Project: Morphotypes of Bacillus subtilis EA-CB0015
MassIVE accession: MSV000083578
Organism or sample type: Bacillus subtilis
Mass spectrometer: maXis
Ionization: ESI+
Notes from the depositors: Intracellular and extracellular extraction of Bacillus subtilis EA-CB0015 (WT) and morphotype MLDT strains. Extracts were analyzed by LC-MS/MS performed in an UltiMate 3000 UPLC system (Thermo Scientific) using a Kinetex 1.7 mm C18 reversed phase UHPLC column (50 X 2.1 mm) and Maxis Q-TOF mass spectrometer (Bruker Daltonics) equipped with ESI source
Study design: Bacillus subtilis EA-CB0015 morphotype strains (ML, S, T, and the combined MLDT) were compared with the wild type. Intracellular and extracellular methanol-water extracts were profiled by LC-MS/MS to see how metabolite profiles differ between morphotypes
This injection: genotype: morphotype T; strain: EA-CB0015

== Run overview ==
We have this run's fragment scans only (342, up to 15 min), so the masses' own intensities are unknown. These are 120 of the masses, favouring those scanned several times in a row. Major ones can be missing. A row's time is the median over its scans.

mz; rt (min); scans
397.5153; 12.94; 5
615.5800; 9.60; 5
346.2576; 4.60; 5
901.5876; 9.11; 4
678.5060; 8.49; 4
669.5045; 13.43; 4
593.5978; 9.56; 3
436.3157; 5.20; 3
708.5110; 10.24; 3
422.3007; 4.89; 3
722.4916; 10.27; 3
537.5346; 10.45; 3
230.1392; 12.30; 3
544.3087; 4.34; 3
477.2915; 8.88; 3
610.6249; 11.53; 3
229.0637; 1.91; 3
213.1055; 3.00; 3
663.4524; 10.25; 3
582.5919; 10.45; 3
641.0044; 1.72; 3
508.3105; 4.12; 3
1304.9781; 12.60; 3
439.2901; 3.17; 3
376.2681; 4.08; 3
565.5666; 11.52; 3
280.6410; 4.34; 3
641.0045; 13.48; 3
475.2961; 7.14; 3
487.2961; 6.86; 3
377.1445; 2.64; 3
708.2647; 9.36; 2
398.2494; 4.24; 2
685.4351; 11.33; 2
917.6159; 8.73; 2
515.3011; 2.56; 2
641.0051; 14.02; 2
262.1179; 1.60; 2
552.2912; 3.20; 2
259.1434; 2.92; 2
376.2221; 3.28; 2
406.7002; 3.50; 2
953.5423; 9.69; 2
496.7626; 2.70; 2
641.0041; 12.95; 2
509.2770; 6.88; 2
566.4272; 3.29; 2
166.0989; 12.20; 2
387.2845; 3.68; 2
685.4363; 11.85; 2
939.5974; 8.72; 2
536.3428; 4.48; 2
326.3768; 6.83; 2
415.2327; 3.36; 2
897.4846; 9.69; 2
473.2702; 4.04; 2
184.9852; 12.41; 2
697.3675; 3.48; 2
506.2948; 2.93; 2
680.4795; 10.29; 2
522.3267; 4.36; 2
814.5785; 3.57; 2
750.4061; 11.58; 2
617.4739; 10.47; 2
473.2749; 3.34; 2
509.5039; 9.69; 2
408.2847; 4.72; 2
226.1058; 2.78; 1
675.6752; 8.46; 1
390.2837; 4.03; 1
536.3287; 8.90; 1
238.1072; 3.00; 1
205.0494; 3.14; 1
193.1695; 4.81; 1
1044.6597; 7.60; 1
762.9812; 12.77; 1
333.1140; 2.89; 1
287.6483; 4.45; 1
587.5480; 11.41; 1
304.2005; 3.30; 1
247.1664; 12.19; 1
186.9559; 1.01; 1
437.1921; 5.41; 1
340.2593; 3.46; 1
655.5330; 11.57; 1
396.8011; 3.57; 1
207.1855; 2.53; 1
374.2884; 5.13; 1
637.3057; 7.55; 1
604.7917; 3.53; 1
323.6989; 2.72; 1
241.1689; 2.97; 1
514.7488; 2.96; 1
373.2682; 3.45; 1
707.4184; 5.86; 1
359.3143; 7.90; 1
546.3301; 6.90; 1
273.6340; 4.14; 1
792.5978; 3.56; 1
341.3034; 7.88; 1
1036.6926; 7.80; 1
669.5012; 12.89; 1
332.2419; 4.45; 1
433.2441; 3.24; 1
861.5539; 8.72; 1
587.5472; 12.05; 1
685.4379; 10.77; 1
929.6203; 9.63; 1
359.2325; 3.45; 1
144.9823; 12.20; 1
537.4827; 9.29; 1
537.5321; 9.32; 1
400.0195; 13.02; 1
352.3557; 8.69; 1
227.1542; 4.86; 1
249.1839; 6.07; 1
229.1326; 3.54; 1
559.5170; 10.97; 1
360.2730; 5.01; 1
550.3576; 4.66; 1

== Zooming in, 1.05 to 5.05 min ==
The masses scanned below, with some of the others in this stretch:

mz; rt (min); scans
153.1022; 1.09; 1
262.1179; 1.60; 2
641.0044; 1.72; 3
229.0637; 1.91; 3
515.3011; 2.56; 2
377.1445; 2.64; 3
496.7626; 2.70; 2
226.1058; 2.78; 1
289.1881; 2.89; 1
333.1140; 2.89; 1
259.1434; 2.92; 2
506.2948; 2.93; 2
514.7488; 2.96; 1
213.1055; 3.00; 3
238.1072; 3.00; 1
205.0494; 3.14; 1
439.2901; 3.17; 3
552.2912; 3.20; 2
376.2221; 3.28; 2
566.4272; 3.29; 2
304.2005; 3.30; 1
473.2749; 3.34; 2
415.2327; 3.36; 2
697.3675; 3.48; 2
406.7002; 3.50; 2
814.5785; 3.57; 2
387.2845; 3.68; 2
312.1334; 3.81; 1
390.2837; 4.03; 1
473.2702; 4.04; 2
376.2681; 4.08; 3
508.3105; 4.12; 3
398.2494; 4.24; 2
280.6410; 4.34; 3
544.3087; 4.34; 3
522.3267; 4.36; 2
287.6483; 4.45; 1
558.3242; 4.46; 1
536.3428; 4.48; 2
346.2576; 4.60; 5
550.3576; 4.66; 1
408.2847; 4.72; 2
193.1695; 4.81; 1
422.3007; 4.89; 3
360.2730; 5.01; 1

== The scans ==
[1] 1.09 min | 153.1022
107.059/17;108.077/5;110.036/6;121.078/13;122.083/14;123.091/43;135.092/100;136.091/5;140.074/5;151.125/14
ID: Tentative composition C8H13N2O+. This spectrum alone may not be enough to confirm it. Confidence 0.59.
Peaks:
135.092 C8H11N2+ (loss of H2O)
123.091 C7H11N2+ (loss of CH2O)
Ranked candidates for C8H12N2O [M+H]+:
2-(3,6-dimethylpyrazin-2-yl)ethanol, Cc1cnc(C)c(CCO)n1 0.18
2-(5,6-dimethylpyrazin-2-yl)ethanol, Cc1ncc(CCO)nc1C 0.04
Cc1cnc(CCO)c(C)n1 (in silico) 0.03
other 0.75

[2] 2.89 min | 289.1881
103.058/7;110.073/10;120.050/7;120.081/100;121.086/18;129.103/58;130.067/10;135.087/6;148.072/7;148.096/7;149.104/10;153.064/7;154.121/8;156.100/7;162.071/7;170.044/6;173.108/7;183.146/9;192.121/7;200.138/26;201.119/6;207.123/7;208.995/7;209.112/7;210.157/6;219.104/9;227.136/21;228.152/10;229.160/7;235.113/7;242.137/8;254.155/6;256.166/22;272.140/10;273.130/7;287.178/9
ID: Candidate ion formulas, none certain: C17H25N2O2+ 0.08. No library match.

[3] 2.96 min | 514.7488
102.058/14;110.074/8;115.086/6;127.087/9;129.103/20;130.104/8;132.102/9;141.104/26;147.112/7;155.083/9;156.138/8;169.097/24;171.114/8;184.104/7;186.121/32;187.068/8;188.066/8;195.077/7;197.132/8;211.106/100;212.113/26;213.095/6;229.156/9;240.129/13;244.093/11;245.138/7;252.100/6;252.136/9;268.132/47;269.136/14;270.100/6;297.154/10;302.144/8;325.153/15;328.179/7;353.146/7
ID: By mass alone: 147.112 C6H15N2O2+, 141.104 C7H13N2O+, 115.086 C5H11N2O+. No formula scored well. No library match.

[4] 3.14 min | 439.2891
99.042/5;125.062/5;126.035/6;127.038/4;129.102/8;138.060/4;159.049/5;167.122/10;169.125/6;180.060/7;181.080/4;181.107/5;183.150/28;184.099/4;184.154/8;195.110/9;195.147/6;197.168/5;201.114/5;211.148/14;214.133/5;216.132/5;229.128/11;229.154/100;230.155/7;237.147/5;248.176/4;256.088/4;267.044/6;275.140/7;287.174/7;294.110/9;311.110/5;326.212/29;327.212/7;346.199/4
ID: Tentative composition C22H39N4O5+. Confidence 0.58.
Peaks:
326.212 C21H28NO2+
248.176 C14H22N3O+ (loss of C8H17NO4)
237.147 C9H21N2O5+
229.154 C11H21N2O3+
214.133 C13H16N3+
211.148 C16H19+
195.147 C6H19N4O3+
195.110 C5H15N4O4+
184.099 C9H14NO3+
183.150 C10H19N2O+
181.107 C7H17O5+
129.102 C6H13N2O+
Ranked candidates for C22H38N4O5 [M+H]+:
CC(C)CC(N)C(=O)N1CCCC1C(=O)N1CCCC1C(=O)NC(CC(C)C)C(=O)O 0.06
CCC(C)C(N)C(=O)N1CCCC1C(=O)N1CCCC1C(=O)NC(C(=O)O)C(C)CC (in silico) 0.05
CCC(C)C(N)C(=O)N1CCCC1C(=O)N1CCCC1C(=O)NC(CC(C)C)C(=O)O (in silico) 0.03
other 0.86

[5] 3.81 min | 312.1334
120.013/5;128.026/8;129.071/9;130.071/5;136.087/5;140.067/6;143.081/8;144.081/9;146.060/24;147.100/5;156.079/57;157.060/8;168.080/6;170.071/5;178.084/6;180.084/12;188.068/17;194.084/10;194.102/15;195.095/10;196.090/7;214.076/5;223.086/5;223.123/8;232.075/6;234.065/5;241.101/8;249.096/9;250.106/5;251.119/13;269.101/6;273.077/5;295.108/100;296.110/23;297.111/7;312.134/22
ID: C17H18N3O3+; most likely C17H17N3O3 as [M+H]+. No structure assigned. Confidence 0.76.
Peaks:
312.134 C17H18N3O3+ precursor
295.108 C17H15N2O3+ (loss of NH3)
251.119 C16H15N2O+ (loss of CH3NO2)
234.065 C14H8N3O+
232.075 C16H10NO+
223.123 C15H15N2+ (loss of C2H3NO3)
223.086 C14H11N2O+ (loss of C3H7NO2)
170.071 C10H8N3+ (loss of C7H10O3)
157.060 C6H9N2O3+ (loss of C11H9N)
146.060 C9H8NO+ (loss of C8H10N2O2)
144.081 C10H10N+ (loss of C7H8N2O3)
143.081 C6H11N2O2+ (loss of C11H7NO)
136.087 C7H10N3+ (loss of C10H8O3)
129.071 C10H9+ (loss of C7H9N3O3)

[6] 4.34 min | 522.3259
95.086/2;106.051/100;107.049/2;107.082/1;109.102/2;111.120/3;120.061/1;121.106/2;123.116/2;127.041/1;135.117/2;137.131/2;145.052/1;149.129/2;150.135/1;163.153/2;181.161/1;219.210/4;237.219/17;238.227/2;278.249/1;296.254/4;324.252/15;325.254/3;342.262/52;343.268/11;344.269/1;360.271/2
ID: C25H48NO10+; most likely C25H47NO10 as [M+H]+. No structure assigned. Confidence 0.87. Class: Fatty Acyls.
Peaks:
342.262 C19H36NO4+ (loss of C6H12O6)
324.252 C19H34NO3+ (loss of C6H14O7)
106.051 C3H8NO3+

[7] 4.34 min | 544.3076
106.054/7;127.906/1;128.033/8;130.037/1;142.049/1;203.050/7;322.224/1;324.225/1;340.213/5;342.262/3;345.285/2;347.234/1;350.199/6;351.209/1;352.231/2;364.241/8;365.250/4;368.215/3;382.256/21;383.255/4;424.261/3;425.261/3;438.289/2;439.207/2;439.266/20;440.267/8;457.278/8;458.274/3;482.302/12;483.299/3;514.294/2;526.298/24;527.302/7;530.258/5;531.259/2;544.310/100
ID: Comes out with scan 6, and the two masses fit one molecule, C25H47NO10, as [M+H]+ there and [M+Na]+ here. That would make the ion C25H47NNaO10+.
Peaks:
544.310 C25H47NNaO10+ precursor
526.298 C25H45NNaO9+ (loss of H2O)
439.266 C22H40NaO7+ (loss of C3H7NO3)
438.289 C24H40NO6+
382.256 C19H37NNaO5+ (loss of C6H10O5)
352.231 C16H34NO7+ (loss of C9H13NaO3)
322.224 C15H32NO6+
128.033 C3H7NNaO3+

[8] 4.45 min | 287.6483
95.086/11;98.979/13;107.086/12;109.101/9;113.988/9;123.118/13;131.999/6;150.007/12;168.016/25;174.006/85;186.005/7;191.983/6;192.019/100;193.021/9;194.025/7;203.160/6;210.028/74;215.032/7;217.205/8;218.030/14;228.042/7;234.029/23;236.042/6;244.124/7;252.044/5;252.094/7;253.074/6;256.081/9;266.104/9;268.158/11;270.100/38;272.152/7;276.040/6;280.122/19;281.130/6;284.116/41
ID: No formula scored well. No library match.

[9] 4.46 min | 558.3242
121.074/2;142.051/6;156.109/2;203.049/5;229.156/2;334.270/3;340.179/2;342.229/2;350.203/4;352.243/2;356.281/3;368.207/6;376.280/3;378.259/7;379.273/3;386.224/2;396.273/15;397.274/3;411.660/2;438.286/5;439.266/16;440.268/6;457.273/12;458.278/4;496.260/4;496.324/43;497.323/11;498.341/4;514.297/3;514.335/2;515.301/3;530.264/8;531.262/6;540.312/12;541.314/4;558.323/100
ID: C26H49NNaO10+; most likely C26H49NO10 as [M+Na]+. No structure assigned. Another ion of the same compound would help confirm this. Confidence 0.70.
Peaks:
558.323 C26H49NNaO10+ precursor
540.312 C26H47NNaO9+ (loss of H2O)
514.335 C25H49NNaO8+ (loss of CO2)
514.297 C24H45NNaO9+ (loss of C2H4O)
496.324 C25H47NNaO7+ (loss of CH2O3)
439.266 C22H40NaO7+ (loss of C4H9NO3)
396.273 C20H39NNaO5+ (loss of C6H10O5)
379.273 C19H39O7+ (loss of C7H10NNaO3)
378.259 C20H37NNaO4+ (loss of C6H12O6)
376.280 C21H39NNaO3+ (loss of C5H10O7)
368.207 C17H31NNaO6+ (loss of C9H18O4)
342.229 C18H32NO5+
334.270 C19H37NNaO2+
229.156 C14H22NaO+
142.051 C6H8NO3+

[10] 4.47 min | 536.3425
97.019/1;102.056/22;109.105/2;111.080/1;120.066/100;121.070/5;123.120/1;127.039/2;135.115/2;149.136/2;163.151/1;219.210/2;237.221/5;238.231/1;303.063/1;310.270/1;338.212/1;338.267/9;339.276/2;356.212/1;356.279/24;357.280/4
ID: Elutes with scan 9, and together they fit one molecule, C26H49NO10, as [M+Na]+ there and [M+H]+ here. The ion is then C26H50NO10+.
Peaks:
356.279 C20H38NO4+ (loss of C6H12O6)
338.267 C20H36NO3+ (loss of C6H14O7)
237.221 C16H29O+
120.066 C4H10NO3+
102.056 C4H8NO2+

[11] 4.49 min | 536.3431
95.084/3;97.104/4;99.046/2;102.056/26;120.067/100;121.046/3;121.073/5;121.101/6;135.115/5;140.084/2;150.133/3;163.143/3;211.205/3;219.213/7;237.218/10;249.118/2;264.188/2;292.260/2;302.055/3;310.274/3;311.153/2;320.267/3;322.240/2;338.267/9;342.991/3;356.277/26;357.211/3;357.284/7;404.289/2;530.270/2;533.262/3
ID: Elutes with scan 9, and the two masses fit one molecule, C26H49NO10, as [M+Na]+ there and [M+H]+ here. So this ion is probably C26H50NO10+.
Peaks:
219.213 C16H27+
121.101 C9H13+
120.067 C4H10NO3+
102.056 C4H8NO2+

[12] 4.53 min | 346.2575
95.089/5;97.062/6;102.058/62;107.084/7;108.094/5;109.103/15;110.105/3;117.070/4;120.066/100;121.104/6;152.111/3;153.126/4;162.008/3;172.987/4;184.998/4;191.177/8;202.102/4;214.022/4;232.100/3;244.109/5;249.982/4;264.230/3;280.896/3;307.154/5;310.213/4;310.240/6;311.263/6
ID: C18H36NO5+; most likely C18H35NO5 as [M+H]+. No structure assigned. Confidence 0.79. Class: Carboxylic acids and derivatives. A better scan would help confirm this.
Peaks:
310.240 C18H32NO3+ (loss of 2 H2O)
120.066 C4H10NO3+
107.084 C8H11+

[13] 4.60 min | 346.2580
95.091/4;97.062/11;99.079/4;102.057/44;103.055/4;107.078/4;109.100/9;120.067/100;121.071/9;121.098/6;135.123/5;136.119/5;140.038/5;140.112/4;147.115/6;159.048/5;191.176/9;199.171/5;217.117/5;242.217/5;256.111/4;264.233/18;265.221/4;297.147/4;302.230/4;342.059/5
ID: C18H36NO5+; most likely C18H35NO5 as [M+H]+. No structure assigned. Confidence 0.83. Class: Carboxylic acids and derivatives.
Peaks:
264.233 C17H30NO+
199.171 C12H23O2+ (loss of C6H13NO3)
120.067 C4H10NO3+
109.100 C8H13+
102.057 C4H8NO2+

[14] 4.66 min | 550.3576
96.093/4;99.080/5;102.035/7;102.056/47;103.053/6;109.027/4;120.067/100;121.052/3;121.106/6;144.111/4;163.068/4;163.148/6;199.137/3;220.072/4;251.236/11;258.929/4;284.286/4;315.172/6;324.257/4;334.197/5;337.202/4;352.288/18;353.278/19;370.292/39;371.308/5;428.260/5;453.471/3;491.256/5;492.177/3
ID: C27H52NO10+; most likely C27H51NO10 as [M+H]+. No structure assigned. Confidence 0.83.
Peaks:
352.288 C21H38NO3+ (loss of C6H14O7)
251.236 C17H31O+
163.148 C12H19+
120.067 C4H10NO3+
102.056 C4H8NO2+
102.035 C7H4N+
99.080 C6H11O+

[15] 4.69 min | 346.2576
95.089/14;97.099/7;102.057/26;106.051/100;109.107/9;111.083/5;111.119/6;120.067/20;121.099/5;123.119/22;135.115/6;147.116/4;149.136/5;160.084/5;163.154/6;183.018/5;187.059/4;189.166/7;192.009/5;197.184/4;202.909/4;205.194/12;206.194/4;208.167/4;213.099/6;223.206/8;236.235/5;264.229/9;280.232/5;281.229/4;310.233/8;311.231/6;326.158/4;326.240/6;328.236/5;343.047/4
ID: C18H36NO5+; most likely C18H35NO5 as [M+H]+. No structure assigned. Confidence 0.77. Class: Carboxylic acids and derivatives. A better scan would help confirm this.
Peaks:
223.206 C15H27O+ (loss of C3H9NO4)
205.194 C15H25+
189.166 C14H21+
187.059 C8H11O5+
120.067 C4H10NO3+
106.051 C3H8NO3+

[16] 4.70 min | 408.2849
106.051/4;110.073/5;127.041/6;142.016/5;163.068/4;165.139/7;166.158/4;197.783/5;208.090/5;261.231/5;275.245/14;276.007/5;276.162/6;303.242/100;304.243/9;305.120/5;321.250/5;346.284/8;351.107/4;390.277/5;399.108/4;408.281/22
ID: Candidate ion formulas, none certain: C22H38N3O4+ 0.59; C20H43NO5P+ 0.14. Top candidate: [M+H]+ of C22H37N3O4. Under C22H38N3O4+: assigned ions: 390.277 C22H36N3O3+, 261.231 C17H29N2+, 165.139 C10H17N2+, 127.041 C6H7O3+, 106.051 C3H8NO3+. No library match.

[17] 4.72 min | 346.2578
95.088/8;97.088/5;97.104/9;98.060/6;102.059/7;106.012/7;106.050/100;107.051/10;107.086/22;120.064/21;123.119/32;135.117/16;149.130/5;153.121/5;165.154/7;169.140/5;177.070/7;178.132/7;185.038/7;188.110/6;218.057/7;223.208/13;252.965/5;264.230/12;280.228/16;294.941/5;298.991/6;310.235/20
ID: C18H36NO5+; most likely C18H35NO5 as [M+H]+. No structure assigned. Confidence 0.84. Class: Carboxylic acids and derivatives.
Peaks:
280.228 C17H30NO2+
223.208 C15H27O+ (loss of C3H9NO4)
135.117 C10H15+
123.119 C9H15+
107.086 C8H11+
106.050 C3H8NO3+
98.060 C5H8NO+
Ranked candidates for C18H35NO5 [M+H]+:
CCCCCCCCCCCCC(O)CC(=O)NC(CO)C(=O)O (in silico) 0.11
other 0.89

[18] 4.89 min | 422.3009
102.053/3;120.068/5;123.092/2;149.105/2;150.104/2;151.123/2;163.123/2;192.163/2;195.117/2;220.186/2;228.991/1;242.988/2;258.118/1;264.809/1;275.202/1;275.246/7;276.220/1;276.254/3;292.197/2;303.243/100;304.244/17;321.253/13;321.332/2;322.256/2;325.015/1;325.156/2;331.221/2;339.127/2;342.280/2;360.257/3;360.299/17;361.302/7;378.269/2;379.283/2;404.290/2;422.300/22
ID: Candidate ion formulas, none certain: C23H40N3O4+ 0.81. Top candidate: [M+H]+ of C23H39N3O4. Under C23H40N3O4+: assigned product ions: 321.253 C19H33N2O2+, 303.243 C19H31N2O+. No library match.

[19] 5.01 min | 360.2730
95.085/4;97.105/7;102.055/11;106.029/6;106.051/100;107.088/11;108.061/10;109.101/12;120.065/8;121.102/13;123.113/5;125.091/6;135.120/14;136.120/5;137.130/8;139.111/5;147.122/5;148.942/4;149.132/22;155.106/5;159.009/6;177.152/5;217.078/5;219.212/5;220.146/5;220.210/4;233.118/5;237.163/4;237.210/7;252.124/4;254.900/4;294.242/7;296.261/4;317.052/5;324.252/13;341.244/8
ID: Tentative composition C19H38NO5+. Confidence 0.83.
Peaks:
324.252 C19H34NO3+ (loss of 2 H2O)
296.261 C18H34NO2+ (loss of CH2O2 + H2O)
294.242 C18H32NO2+
219.212 C16H27+
149.132 C11H17+
121.102 C9H13+
120.065 C4H10NO3+
109.101 C8H13+
106.051 C3H8NO3+
106.029 C6H4NO+
102.055 C4H8NO2+
95.085 C7H11+

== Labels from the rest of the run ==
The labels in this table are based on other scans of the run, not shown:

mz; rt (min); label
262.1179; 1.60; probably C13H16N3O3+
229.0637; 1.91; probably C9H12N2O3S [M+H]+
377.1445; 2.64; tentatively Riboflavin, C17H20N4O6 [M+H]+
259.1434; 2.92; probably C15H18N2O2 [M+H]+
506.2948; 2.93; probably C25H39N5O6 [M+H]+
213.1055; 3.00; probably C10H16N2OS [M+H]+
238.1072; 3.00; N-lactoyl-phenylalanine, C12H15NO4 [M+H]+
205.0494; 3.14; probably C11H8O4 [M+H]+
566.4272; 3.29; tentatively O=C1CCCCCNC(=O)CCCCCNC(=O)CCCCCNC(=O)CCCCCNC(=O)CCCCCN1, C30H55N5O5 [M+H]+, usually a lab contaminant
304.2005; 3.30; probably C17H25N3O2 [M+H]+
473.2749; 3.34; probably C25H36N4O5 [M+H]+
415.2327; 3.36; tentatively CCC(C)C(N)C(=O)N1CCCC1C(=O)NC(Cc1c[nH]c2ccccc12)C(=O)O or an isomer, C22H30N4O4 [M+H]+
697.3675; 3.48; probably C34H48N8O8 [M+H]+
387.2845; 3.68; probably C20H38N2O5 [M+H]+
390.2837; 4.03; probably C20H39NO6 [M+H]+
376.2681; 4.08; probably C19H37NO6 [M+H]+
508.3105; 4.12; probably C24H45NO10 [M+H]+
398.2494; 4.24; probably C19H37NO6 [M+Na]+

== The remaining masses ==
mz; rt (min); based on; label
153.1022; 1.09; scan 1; tentatively C8H13N2O+
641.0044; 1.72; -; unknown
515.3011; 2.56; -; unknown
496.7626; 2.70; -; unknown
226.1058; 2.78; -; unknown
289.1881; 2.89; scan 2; unknown
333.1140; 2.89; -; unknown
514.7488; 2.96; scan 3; unknown
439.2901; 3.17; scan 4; tentatively C22H39N4O5+
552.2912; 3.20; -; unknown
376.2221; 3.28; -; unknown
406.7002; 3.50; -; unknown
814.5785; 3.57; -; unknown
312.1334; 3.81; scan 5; probably C17H17N3O3 [M+H]+
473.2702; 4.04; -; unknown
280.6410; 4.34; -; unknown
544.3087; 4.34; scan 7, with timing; probably [M+Na]+ of the molecule that gives 522.3267 (C25H47NO10)
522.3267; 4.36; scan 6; probably C25H47NO10 [M+H]+
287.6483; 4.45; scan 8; unknown
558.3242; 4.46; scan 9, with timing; probably [M+Na]+ of the molecule that gives 536.3428 (C26H49NO10)
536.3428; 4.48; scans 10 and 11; probably C26H49NO10 [M+H]+
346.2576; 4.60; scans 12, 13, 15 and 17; probably C18H35NO5 [M+H]+
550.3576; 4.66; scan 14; probably C27H51NO10 [M+H]+
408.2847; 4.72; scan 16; unknown
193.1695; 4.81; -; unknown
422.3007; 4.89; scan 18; unknown
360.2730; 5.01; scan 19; tentatively C19H38NO5+

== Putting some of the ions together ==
- At 4.36 min, 2 masses probably come from one molecule, C25H47NO10: 522.3267 [M+H]+ and 544.3087 [M+Na]+.
- At 4.48 min, 2 masses probably come from one molecule, C26H49NO10: 536.3428 [M+H]+ and 558.3242 [M+Na]+.